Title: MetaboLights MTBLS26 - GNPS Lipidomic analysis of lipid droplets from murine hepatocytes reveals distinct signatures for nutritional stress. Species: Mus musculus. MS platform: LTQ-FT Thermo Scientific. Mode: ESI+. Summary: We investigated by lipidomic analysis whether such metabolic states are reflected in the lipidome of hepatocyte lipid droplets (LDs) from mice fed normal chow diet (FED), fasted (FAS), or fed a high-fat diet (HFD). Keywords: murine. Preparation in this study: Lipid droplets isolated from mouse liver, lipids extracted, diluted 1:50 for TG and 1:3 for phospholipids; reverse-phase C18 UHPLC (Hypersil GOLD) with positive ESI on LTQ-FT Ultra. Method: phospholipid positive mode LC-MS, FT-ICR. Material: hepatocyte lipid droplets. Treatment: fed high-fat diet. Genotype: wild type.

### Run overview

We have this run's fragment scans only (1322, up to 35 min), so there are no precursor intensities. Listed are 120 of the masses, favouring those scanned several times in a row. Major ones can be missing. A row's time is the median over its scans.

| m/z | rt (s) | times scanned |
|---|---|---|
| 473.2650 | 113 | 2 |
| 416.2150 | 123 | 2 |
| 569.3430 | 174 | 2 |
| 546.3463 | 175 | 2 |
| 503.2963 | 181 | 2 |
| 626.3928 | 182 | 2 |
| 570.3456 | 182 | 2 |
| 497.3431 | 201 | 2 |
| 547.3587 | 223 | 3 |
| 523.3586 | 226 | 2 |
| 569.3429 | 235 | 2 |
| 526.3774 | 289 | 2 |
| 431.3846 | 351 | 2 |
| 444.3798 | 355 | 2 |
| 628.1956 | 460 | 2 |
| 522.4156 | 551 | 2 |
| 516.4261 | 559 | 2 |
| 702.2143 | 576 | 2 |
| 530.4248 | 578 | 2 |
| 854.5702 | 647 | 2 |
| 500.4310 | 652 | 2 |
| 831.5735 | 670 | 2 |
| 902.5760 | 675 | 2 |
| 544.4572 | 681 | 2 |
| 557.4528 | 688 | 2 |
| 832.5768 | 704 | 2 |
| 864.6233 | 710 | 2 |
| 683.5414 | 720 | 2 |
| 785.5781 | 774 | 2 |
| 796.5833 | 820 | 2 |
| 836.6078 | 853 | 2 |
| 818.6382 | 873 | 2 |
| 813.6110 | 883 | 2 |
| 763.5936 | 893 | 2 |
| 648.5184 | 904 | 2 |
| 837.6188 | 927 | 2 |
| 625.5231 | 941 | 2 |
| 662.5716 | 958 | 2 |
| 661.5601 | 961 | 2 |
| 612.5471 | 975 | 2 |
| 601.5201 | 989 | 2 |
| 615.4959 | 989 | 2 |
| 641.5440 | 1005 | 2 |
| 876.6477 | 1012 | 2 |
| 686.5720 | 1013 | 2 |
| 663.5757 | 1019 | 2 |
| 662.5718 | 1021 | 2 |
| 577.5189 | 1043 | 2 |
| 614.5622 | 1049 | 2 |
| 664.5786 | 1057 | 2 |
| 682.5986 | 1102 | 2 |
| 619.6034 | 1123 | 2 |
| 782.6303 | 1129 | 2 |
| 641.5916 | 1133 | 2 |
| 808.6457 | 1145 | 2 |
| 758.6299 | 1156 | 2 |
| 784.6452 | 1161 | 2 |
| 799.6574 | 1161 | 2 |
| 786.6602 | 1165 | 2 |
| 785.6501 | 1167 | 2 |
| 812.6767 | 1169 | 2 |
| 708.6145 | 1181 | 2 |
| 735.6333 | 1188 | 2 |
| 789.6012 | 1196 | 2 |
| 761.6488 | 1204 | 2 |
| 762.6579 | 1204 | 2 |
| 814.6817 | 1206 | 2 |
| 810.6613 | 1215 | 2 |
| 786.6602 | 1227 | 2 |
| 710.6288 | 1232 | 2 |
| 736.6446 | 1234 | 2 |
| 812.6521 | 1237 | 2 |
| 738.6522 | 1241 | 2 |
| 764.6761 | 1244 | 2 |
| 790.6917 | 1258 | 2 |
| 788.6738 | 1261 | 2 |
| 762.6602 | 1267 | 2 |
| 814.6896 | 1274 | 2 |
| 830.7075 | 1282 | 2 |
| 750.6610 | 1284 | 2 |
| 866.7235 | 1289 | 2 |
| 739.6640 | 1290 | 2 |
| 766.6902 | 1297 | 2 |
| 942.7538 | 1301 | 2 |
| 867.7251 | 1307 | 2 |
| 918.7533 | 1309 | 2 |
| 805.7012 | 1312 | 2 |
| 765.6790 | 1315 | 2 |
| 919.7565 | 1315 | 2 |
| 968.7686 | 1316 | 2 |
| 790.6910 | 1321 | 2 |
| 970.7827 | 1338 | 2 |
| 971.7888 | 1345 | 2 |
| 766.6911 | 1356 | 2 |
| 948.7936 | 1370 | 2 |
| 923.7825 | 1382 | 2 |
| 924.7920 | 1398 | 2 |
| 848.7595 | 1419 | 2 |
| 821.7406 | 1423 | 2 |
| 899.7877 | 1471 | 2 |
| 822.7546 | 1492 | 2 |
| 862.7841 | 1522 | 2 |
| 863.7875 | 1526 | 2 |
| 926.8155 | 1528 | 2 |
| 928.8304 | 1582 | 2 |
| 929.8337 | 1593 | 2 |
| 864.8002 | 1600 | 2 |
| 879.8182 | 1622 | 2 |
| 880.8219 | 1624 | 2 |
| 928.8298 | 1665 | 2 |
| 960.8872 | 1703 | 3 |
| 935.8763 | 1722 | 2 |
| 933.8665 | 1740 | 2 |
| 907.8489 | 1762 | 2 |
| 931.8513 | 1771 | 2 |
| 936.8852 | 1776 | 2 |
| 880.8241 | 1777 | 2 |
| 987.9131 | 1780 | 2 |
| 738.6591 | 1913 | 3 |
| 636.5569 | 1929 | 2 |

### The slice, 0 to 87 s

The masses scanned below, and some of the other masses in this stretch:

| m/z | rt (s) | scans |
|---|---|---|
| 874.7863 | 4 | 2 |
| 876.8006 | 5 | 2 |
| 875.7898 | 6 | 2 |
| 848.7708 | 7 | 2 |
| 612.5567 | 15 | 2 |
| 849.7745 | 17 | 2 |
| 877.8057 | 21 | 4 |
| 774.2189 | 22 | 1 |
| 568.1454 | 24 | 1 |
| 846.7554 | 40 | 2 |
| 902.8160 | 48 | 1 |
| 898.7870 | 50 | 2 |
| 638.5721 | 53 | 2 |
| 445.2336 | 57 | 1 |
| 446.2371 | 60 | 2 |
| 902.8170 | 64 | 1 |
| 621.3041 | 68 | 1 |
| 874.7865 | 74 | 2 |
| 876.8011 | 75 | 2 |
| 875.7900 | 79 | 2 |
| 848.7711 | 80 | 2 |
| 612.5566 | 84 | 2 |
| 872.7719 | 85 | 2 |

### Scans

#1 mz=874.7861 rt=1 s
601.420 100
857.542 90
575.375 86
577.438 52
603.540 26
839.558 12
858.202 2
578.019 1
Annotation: Ion formula probably C55H104NO6+. Much of the strong signal is not assigned to this ion.

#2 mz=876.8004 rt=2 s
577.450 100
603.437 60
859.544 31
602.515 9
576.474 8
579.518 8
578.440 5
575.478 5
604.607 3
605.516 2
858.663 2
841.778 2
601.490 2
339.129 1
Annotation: Ion formula probably C55H106NO6+. This scan alone may not settle the call. Much of the strong signal is not assigned to this ion.

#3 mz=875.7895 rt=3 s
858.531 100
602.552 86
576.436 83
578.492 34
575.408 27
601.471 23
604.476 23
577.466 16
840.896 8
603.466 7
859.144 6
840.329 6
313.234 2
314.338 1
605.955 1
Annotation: Ion formula probably C55H104NO6+. What was isolated is the M+1 isotope of that ion.

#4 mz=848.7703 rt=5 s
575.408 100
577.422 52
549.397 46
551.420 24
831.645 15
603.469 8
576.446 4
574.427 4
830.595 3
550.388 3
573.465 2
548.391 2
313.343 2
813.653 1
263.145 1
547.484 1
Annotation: Ion formula probably C53H102NO6+. Much of the strong signal is not assigned to this ion.

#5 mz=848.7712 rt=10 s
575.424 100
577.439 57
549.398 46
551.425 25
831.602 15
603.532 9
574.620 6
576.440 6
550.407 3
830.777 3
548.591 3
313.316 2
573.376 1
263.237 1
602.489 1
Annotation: Ion formula probably C53H102NO6+. This scan alone may not settle the call. Much of the strong signal is not assigned to this ion.

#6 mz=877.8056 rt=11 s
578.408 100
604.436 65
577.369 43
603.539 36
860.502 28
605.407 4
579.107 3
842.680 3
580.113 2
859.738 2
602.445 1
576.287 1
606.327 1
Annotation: Ion formula probably C55H106NO6+. What was isolated is the M+1 isotope of that ion.

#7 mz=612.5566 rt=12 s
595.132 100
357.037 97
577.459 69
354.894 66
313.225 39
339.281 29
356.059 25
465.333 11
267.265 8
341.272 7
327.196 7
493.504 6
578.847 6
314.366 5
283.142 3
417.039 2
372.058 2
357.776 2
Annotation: Ion formula probably C37H74NO5+. This scan alone may not settle the call. Much of the strong signal is not assigned to this ion.

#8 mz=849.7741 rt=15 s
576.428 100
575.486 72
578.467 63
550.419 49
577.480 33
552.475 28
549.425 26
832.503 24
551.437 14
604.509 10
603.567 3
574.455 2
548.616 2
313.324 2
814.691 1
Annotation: Ion formula probably C53H102NO6+. What was isolated is the M+1 isotope of that ion.

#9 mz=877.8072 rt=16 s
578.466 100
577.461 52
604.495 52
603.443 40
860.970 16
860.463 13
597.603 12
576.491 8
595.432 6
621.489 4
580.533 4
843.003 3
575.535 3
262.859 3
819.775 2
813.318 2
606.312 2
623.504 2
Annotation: Ion formula probably C55H106NO6+. What was isolated is the M+1 isotope of that ion.

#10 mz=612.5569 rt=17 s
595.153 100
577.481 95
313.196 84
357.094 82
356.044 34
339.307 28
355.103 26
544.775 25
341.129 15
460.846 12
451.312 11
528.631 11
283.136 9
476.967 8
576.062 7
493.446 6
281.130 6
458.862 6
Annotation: Ion formula probably C37H74NO5+. This scan alone may not settle the call. Much of the strong signal is not assigned to this ion.

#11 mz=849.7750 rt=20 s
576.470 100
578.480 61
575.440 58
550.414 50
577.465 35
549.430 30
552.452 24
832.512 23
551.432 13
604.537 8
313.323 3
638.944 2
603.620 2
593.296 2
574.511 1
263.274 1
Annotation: Ion formula probably C53H102NO6+. What was isolated is the M+1 isotope of that ion.

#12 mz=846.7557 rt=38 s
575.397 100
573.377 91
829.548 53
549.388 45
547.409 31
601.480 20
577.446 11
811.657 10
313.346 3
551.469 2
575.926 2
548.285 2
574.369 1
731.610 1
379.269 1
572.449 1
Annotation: Ion formula probably C53H100NO6+. This scan alone may not settle the call. Much of the strong signal is not assigned to this ion.

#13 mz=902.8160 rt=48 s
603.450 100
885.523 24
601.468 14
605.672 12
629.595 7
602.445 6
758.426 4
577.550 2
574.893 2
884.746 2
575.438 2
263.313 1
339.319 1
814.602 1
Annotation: Ion formula probably C57H108NO6+. Much of the strong signal is not assigned to this ion.

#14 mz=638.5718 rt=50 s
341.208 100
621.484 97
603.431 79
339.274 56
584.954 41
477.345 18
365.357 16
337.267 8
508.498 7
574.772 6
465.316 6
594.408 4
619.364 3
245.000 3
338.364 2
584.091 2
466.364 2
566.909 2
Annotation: Ion formula probably C39H76NO5+. Much of the strong signal is not assigned to this ion.

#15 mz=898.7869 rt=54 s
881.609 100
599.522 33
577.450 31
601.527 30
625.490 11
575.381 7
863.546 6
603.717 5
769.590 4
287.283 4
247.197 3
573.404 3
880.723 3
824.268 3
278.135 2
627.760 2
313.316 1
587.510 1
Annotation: Ion formula probably C57H104NO6+. Much of the strong signal is not assigned to this ion.

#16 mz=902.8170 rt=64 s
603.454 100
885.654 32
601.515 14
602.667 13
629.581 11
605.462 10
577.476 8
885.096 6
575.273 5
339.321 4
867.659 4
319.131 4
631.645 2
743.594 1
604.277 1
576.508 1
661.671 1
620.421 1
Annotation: Ion formula probably C57H108NO6+. Much of the strong signal is not assigned to this ion.

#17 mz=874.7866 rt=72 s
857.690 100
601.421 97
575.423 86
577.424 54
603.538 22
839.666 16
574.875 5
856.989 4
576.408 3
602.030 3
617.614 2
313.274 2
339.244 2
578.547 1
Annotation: Ion formula probably C55H104NO6+. Much of the strong signal is not assigned to this ion.

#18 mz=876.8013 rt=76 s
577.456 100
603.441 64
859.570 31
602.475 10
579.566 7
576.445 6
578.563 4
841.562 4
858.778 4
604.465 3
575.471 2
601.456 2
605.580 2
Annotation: Ion formula probably C55H106NO6+. Much of the strong signal is not assigned to this ion.

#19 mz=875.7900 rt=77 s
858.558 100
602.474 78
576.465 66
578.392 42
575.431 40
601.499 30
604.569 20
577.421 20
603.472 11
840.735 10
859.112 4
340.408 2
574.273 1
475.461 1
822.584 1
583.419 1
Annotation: Ion formula probably C55H104NO6+. What was isolated is the M+1 isotope of that ion.

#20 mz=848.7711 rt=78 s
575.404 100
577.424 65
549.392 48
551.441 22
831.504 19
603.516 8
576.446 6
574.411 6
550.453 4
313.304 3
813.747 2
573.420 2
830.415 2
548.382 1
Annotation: Ion formula probably C53H102NO6+. This scan alone may not settle the call. Much of the strong signal is not assigned to this ion.

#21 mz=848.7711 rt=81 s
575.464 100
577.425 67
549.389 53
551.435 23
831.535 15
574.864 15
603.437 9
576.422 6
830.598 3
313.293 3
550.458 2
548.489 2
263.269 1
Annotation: Ion formula probably C53H102NO6+. This scan alone may not settle the call. Much of the strong signal is not assigned to this ion.

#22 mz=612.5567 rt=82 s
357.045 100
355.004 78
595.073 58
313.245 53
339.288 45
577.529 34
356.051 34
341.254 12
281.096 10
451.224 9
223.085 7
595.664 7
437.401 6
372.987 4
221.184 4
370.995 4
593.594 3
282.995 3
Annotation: Ion formula probably C37H74NO5+. Much of the strong signal is not assigned to this ion.

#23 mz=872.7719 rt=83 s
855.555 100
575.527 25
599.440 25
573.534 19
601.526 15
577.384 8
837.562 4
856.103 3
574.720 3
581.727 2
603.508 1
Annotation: Ion formula probably C55H102NO6+. Much of the strong signal is not assigned to this ion.

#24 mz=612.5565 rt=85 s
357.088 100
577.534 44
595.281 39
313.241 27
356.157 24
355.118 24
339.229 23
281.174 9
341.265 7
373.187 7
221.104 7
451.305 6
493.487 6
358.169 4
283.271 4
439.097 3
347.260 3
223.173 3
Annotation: Ion formula probably C37H74NO5+. This scan alone may not settle the call. Much of the strong signal is not assigned to this ion.

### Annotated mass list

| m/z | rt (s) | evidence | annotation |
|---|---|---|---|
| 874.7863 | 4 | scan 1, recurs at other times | tentatively C55H104NO6+ (the spectrum may be mixed) (perhaps background, or a peak's tail) |
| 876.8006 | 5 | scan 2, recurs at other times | tentatively C55H106NO6+ (the spectrum may be mixed) (perhaps background, or a peak's tail) |
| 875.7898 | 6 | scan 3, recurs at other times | perhaps an isotope peak of C55H104NO6+ (perhaps background, or a peak's tail) |
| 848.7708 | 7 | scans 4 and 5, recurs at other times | tentatively C53H102NO6+ (the spectrum may be mixed) (perhaps background, or a peak's tail) |
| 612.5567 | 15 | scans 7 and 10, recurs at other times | tentatively C37H74NO5+ (the spectrum may be mixed) (perhaps background, or a peak's tail) |
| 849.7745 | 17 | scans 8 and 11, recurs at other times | perhaps an isotope peak of C53H102NO6+ (perhaps background, or a peak's tail) |
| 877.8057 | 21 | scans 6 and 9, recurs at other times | perhaps an isotope peak of C55H106NO6+ (perhaps background, or a peak's tail) |
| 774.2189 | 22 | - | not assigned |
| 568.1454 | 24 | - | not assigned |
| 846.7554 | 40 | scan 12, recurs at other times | tentatively C53H100NO6+ (the spectrum may be mixed) (perhaps background, or a peak's tail) |
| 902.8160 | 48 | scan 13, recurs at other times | tentatively C57H108NO6+ (the spectrum may be mixed) (perhaps background, or a peak's tail) |
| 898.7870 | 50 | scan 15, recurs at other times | tentatively C57H104NO6+ (the spectrum may be mixed) (perhaps background, or a peak's tail) |
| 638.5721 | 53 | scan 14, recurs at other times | tentatively C39H76NO5+ (the spectrum may be mixed) (perhaps background, or a peak's tail) |
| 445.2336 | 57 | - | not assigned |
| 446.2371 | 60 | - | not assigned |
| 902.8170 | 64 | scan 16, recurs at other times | tentatively C57H108NO6+ (the spectrum may be mixed) (perhaps background, or a peak's tail) |
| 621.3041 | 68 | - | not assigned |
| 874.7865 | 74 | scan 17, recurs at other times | tentatively C55H104NO6+ (the spectrum may be mixed) (perhaps background, or a peak's tail) |
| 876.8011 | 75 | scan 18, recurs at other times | tentatively C55H106NO6+ (the spectrum may be mixed) (perhaps background, or a peak's tail) |
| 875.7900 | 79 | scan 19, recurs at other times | perhaps an isotope peak of C55H104NO6+ (perhaps background, or a peak's tail) |
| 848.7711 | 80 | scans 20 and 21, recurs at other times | tentatively C53H102NO6+ (the spectrum may be mixed) (perhaps background, or a peak's tail) |
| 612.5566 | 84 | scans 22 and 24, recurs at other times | tentatively C37H74NO5+ (the spectrum may be mixed) (perhaps background, or a peak's tail) |
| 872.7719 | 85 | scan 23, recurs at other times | tentatively C55H102NO6+ (the spectrum may be mixed) (perhaps background, or a peak's tail) |